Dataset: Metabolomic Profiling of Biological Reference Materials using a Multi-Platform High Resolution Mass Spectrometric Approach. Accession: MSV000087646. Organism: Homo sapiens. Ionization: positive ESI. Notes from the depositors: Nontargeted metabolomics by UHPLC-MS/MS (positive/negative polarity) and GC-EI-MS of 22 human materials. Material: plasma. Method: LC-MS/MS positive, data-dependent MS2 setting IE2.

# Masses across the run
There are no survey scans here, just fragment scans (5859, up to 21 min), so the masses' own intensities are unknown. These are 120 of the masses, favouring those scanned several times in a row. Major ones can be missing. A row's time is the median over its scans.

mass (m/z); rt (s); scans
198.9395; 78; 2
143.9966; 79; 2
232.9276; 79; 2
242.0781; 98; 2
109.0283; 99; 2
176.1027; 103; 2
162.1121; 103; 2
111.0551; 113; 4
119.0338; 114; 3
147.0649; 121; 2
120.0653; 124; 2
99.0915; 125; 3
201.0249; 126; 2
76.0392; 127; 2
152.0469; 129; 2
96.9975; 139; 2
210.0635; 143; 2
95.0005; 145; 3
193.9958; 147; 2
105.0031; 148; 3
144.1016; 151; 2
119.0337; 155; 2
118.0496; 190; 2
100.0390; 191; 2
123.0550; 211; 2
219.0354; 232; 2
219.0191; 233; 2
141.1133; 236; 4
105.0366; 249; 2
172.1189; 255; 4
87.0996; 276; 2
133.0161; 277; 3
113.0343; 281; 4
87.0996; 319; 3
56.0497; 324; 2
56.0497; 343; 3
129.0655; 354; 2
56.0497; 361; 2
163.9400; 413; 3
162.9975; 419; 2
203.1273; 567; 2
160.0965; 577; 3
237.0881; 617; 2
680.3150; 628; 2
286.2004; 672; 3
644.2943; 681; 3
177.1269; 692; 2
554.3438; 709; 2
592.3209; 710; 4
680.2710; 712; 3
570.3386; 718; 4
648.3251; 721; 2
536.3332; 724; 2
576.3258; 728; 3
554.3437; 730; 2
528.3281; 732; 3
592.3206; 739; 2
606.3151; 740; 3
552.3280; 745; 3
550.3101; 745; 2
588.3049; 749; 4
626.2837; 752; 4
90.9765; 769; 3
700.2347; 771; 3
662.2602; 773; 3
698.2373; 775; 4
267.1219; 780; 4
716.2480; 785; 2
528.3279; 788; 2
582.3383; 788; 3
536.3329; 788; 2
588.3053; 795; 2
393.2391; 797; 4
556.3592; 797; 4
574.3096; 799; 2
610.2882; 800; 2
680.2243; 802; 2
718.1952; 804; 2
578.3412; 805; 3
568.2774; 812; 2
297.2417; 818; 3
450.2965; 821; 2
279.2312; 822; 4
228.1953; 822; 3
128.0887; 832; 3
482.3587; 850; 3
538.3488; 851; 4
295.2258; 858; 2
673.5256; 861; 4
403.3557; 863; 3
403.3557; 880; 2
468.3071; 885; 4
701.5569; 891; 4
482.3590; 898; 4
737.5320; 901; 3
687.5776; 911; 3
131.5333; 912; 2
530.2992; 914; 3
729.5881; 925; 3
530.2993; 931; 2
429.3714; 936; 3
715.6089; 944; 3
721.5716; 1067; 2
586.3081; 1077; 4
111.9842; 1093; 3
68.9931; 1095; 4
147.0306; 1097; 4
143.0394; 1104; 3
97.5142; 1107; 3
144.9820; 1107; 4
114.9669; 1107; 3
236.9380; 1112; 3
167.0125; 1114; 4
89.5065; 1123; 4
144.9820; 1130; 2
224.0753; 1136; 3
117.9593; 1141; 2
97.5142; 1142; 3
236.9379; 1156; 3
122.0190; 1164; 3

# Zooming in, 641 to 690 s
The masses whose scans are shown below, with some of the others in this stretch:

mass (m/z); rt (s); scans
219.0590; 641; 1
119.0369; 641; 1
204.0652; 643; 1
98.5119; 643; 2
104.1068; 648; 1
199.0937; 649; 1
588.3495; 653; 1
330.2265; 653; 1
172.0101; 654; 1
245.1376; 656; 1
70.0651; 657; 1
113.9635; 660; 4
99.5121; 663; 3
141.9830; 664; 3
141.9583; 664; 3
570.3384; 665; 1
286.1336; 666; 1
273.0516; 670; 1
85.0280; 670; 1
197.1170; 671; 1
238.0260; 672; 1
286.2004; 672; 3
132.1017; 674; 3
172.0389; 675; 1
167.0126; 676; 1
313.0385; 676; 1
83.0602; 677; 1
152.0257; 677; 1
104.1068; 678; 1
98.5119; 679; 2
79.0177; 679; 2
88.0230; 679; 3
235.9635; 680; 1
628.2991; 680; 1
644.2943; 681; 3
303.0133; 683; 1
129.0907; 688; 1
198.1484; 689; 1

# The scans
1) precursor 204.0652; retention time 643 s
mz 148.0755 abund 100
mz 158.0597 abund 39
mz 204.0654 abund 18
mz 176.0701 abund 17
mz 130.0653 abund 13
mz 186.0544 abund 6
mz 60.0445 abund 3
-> Ion C11H10NO3+, likely [M+H]+ of C11H9NO3; structure open.
Structure candidates for C11H9NO3 [M+H]+, most likely first:
Indole-3-pyrubate, O=C(O)C(=O)Cc1c[nH]c2ccccc12: 0.18
not listed: 0.82
Assigned peaks:
204.0654 = C11H10NO3+ (precursor)
186.0544 = C11H8NO2+ (H2O lost)
176.0701 = C10H10NO2+ (CO lost)
158.0597 = C10H8NO+ (CH2O2 lost)
148.0755 = C9H10NO+ (C2O2 lost)
130.0653 = C9H8N+ (C2H2O3 lost)

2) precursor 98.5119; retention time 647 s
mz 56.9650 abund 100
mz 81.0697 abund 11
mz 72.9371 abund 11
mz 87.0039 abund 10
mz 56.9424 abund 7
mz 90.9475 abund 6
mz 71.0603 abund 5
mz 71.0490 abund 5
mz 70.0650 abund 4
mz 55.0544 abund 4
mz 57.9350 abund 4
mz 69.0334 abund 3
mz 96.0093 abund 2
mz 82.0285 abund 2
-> No formula scored well. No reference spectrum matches.

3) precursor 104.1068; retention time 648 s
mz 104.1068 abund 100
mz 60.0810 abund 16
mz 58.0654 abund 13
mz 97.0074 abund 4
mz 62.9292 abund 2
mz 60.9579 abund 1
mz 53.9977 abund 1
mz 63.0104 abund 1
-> The ion is C5H14NO+. Likely class: Organonitrogen compounds. Possibly formed in the source.
Assigned peaks:
104.1068 = C5H14NO+ (precursor)
60.0810 = C3H10N+ (C2H4O lost)
58.0654 = C3H8N+ (C2H6O lost)

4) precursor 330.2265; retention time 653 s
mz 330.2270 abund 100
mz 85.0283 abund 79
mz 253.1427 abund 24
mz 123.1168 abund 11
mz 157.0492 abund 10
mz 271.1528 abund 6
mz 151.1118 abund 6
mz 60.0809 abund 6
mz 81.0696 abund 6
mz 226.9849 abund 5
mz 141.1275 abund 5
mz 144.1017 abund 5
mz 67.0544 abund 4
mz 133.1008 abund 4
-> acylcarnitine; CAR 10:1;O; C17H31NO5; [M+H]+.
Assigned peaks:
330.2270 = C17H32NO5+ (precursor)
271.1528 = C14H23O5+ (C3H9N lost)
253.1427 = C14H21O4+
157.0492 = C7H9O4+
151.1118 = C10H15O+
144.1017 = C7H14NO2+
141.1275 = C9H17O+
133.1008 = C10H13+
123.1168 = C9H15+
85.0283 = C4H5O2+
81.0696 = C6H9+
67.0544 = C5H7+
60.0809 = C3H10N+

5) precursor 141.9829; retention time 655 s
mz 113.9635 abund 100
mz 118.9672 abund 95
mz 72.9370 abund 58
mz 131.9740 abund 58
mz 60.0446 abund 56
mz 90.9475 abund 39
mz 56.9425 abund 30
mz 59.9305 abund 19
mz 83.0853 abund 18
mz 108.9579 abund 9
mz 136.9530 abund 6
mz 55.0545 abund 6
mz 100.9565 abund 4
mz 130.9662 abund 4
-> Likely inorganic or metal-containing ion.

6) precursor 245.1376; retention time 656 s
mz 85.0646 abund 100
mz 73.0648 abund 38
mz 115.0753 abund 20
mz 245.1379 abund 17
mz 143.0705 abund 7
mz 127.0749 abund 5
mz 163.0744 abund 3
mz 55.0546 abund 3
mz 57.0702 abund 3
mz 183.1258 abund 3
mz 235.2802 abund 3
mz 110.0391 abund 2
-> The ion is C12H21O5+.
Assigned peaks:
245.1379 = C12H21O5+ (precursor)
143.0705 = C7H11O3+
127.0749 = C7H11O2+
115.0753 = C6H11O2+
85.0646 = C5H9O+
73.0648 = C4H9O+

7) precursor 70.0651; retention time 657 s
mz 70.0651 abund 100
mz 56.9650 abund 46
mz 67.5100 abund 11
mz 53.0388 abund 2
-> The ion is C4H8N+. Another ion of the same compound would help confirm this.

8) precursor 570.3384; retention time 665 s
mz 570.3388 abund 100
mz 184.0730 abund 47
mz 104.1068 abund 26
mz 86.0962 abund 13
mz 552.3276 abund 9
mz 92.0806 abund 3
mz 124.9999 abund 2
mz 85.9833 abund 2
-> Tentatively the lipid LPC 18:1;O3 (C26H52NO10P, [M+H]+).
Assigned peaks:
570.3388 = C26H53NO10P+ (precursor)
552.3276 = C26H51NO9P+ (H2O lost)
184.0730 = C5H15NO4P+
104.1068 = C5H14NO+
86.0962 = C5H12N+

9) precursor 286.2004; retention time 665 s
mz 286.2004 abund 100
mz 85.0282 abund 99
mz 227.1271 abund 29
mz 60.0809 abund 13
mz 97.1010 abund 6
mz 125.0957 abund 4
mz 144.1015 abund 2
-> The ion is C15H28NO4+.
Assigned peaks:
286.2004 = C15H28NO4+ (precursor)
227.1271 = C12H19O4+ (C3H9N lost)
97.1010 = C7H13+
85.0282 = C4H5O2+
60.0809 = C3H10N+

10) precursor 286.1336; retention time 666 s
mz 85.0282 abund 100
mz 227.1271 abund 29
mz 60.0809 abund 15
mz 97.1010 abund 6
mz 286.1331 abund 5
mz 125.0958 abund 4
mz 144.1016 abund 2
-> Low-mass fragments fit 85.0282 C4H5O2+, 60.0809 C3H10N+. Commonly read as 85.0282 (the acylcarnitine marker), though other structures fit. No formula scored well. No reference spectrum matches.

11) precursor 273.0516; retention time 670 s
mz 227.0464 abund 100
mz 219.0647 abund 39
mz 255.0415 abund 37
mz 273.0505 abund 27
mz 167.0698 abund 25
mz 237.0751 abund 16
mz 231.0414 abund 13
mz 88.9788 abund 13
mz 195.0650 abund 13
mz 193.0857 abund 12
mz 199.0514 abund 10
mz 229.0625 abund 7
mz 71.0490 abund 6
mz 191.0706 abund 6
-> The ion is C12H14ClO5+.
Assigned peaks:
273.0505 = C12H14ClO5+ (precursor)
255.0415 = C12H12ClO4+ (H2O lost)
237.0751 = C12H13O5+ (HCl lost)
231.0414 = C10H12ClO4+ (C2H2O lost)
229.0625 = C11H14ClO3+ (CO2 lost)
227.0464 = C11H12ClO3+ (CH2O2 lost)
219.0647 = C12H11O4+
199.0514 = C10H12ClO2+ (C2H2O3 lost)
195.0650 = C10H11O4+ (C2H3ClO lost)
193.0857 = C11H13O3+ (CHClO2 lost)
191.0706 = C11H11O3+ (CH3ClO2 lost)
167.0698 = C9H11O3+
88.9788 = C3H2ClO+
71.0490 = C4H7O+

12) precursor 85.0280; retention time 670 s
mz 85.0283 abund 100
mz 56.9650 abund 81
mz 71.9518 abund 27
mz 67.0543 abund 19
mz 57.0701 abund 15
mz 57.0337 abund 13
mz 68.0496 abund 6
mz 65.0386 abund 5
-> Ion C4H5O2+, likely [M+H]+ of C4H4O2; structure open.

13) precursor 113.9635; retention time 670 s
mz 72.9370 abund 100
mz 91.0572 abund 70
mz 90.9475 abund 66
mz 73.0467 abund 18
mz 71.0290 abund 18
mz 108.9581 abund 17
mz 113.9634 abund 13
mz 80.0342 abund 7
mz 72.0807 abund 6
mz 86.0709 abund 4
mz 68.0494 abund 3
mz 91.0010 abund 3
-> Likely iron adduct ion: FeC2H4NO+.

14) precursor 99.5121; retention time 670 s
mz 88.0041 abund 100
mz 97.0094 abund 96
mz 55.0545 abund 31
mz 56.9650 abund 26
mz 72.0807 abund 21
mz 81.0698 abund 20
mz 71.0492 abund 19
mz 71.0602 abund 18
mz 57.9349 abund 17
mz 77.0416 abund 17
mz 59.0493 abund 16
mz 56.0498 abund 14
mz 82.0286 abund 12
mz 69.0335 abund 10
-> No formula scored well. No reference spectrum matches.

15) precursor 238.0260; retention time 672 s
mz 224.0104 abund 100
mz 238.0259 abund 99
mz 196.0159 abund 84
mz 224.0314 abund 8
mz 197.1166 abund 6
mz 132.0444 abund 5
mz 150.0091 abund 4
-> Ion C11H9ClNO3+, likely [M+H]+ of C11H8ClNO3; structure open.
Structure candidates for C11H8ClNO3 [M+H]+, most likely first:
methyl 1-chloro-4-hydroxyisoquinoline-3-carboxylate, COC(=O)c1nc(Cl)c2ccccc2c1O: 0.08
methyl 3-chloro-4-oxo-1H-quinoline-2-carboxylate, COC(=O)c1[nH]c2ccccc2c(=O)c1Cl: 0.06
COC(=O)c1nc2ccccc2c(Cl)c1O (in silico): 0.03
not listed: 0.83
Assigned peaks:
238.0259 = C11H9ClNO3+ (precursor)
224.0104 = C10H7ClNO3+ (CH2 lost)
196.0159 = C9H7ClNO2+ (C2H2O lost)
132.0444 = C8H6NO+

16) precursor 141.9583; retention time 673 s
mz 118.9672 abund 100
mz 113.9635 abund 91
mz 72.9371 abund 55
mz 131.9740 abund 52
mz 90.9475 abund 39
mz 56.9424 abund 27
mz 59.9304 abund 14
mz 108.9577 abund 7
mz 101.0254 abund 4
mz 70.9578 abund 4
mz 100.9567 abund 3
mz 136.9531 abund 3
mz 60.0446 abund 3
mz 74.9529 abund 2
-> Likely inorganic or metal-containing ion.

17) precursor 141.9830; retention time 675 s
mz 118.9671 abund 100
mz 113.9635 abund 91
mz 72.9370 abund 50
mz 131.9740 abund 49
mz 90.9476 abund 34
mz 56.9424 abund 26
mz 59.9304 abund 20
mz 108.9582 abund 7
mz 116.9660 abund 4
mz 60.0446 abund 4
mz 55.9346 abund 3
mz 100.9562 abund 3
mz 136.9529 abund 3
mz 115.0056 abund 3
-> Likely inorganic or metal-containing ion.

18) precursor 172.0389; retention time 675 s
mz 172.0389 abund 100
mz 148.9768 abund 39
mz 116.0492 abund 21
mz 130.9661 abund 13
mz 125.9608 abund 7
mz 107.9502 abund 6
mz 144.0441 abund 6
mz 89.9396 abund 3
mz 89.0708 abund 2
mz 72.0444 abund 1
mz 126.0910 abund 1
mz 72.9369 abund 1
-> The ion is C10H6NO2+. Another ion of the same compound would help confirm this.

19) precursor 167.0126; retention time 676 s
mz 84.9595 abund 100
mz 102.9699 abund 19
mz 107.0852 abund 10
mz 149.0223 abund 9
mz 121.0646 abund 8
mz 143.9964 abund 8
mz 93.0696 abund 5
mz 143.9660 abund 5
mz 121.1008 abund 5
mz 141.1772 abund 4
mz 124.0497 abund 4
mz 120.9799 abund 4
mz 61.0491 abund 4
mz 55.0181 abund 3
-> Likely inorganic or metal-containing ion. This scan alone may not settle the call.

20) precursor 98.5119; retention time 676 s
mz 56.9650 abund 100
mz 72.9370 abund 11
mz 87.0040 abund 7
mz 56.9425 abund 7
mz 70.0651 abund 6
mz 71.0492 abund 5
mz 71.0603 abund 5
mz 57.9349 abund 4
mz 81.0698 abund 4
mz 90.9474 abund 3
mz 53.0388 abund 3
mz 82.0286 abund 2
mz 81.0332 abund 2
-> No formula scored well. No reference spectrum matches.

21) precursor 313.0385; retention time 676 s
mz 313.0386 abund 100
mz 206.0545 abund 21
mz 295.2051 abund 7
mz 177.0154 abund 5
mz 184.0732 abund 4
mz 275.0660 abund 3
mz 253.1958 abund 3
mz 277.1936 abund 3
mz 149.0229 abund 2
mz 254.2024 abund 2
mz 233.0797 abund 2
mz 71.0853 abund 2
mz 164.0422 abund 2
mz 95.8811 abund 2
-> Low-mass fragments fit 71.0853 C5H11+. No formula scored well. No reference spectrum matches.

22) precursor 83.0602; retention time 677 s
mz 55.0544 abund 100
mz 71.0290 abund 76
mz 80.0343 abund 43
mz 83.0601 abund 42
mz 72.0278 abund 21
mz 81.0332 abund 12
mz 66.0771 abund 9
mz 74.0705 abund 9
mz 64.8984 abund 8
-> Ion C4H7N2+, likely [M+H]+ of C4H6N2; structure open.

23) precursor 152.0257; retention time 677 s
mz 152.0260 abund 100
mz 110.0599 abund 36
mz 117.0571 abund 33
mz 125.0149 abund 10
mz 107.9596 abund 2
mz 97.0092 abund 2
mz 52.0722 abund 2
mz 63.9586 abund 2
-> The ion is C8H7ClN+.
Structure candidates for C8H6ClN [M+H]+, most likely first:
6-chloro-1H-indole, Clc1ccc2cc[nH]c2c1: 0.06
5-chloro-1H-indole, Clc1ccc2[nH]ccc2c1: 0.05
not listed: 0.89
Assigned peaks:
152.0260 = C8H7ClN+ (precursor)
125.0149 = C7H6Cl+ (HCN lost)
117.0571 = C8H7N+•

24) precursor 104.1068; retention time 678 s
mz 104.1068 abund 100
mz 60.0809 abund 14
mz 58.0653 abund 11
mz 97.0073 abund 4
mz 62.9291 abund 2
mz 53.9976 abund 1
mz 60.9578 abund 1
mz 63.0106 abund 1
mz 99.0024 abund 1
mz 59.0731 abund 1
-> Likely Choline, C[N+](C)(C)CCO (C5H14NO, [M]+). Likely class: Organonitrogen compounds.
Structure candidates for C5H14NO [M]+, most likely first:
Choline, C[N+](C)(C)CCO: 0.71
not listed: 0.29
Assigned peaks:
104.1068 = C5H14NO+ (precursor)
60.0809 = C3H10N+ protonated trimethylamine
58.0653 = C3H8N+ dimethyliminium

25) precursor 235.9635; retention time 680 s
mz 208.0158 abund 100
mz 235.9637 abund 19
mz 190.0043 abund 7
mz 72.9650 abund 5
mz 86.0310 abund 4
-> The ion is C9H5Cl2NNaO+. Another ion of the same compound would help confirm this. Much of the strong signal is not assigned to this ion.

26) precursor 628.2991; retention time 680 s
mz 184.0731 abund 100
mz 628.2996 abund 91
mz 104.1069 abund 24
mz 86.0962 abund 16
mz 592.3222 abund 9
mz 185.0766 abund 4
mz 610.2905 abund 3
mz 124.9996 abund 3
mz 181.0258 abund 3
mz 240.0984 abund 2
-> Low-mass fragments fit 104.1069 C5H14NO+, 86.0962 C5H12N+. Commonly read as 104.1069 (choline), though other structures fit. No formula scored well. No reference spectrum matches.

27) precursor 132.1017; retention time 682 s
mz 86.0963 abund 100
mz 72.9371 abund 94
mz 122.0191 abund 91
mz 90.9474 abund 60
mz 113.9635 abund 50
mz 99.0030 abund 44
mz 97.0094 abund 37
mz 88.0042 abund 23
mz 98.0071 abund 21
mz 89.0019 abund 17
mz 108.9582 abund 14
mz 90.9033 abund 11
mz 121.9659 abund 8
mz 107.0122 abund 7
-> Ion C6H14NO2+, likely [M+H]+ of C6H13NO2; structure open. Much of the strong signal is not assigned to this ion.

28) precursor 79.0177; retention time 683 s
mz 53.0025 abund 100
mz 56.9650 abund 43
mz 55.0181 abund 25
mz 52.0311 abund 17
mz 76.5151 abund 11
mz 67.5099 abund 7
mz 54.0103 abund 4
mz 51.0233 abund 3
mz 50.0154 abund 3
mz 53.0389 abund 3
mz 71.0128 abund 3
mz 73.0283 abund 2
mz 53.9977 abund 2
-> The ion is C5H3O+. Possibly formed in the source.
Assigned peaks:
53.0025 = C3HO+ (C2H2 lost)

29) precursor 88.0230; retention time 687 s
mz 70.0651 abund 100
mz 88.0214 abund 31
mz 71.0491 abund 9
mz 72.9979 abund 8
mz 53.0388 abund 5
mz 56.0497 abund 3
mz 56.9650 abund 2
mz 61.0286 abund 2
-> No formula scored well. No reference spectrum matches.

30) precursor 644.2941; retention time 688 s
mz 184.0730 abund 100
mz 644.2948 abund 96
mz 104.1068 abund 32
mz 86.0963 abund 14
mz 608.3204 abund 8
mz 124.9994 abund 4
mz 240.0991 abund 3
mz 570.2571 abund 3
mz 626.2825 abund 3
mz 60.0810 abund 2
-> Candidate ion formulas, none certain: C32H48NNaO9P+ 0.51. Top candidate: [M+Na]+ of C32H48NO9P. Assuming C32H48NNaO9P+: fragments: 104.1068 C5H14NO+, 86.0963 C5H12N+. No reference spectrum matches.

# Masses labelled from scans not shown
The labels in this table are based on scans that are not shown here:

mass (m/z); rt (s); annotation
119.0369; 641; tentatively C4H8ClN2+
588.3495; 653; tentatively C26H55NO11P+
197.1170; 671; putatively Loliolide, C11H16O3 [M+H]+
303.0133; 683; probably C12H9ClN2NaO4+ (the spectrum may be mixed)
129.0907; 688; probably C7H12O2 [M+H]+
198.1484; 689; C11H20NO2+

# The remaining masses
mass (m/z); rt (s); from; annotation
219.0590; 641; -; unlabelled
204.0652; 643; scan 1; probably C11H9NO3 [M+H]+
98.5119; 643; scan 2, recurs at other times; unlabelled (perhaps background, or a peak's tail)
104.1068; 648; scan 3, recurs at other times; C5H14NO+ (perhaps background, or a peak's tail)
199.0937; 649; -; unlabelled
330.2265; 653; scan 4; CAR 10:1;O, C17H31NO5 [M+H]+
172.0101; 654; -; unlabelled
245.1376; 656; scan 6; C12H21O5+
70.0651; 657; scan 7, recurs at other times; probably C4H8N+ (perhaps background, or a peak's tail)
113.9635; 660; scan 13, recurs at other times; probably an iron adduct ion (perhaps background, or a peak's tail)
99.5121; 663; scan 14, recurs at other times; unlabelled (perhaps background, or a peak's tail)
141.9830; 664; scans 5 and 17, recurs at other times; probably an inorganic or metal-containing ion (perhaps background, or a peak's tail)
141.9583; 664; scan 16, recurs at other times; probably an inorganic or metal-containing ion (perhaps background, or a peak's tail)
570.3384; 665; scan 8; tentatively LPC 18:1;O3, C26H52NO10P [M+H]+
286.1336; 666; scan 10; unlabelled
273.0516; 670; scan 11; C12H14ClO5+
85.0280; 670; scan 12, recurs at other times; probably C4H4O2 [M+H]+ (perhaps background, or a peak's tail)
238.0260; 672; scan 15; probably C11H8ClNO3 [M+H]+
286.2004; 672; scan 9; C15H28NO4+
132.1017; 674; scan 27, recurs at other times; probably C6H13NO2 [M+H]+ (the spectrum may be mixed) (perhaps background, or a peak's tail)
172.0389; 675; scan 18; probably C10H6NO2+
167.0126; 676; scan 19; probably an inorganic or metal-containing ion
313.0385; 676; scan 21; unlabelled
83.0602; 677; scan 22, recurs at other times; probably C4H6N2 [M+H]+ (perhaps background, or a peak's tail)
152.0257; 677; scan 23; C8H7ClN+
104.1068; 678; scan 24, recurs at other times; likely Choline, C5H14NO [M]+ (perhaps background, or a peak's tail)
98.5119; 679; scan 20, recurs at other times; unlabelled (perhaps background, or a peak's tail)
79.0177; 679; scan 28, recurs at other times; probably C5H3O+ (perhaps background, or a peak's tail)
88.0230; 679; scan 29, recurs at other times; unlabelled (perhaps background, or a peak's tail)
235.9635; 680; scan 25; probably C9H5Cl2NNaO+ (the spectrum may be mixed)
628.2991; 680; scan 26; unlabelled
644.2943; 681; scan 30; unlabelled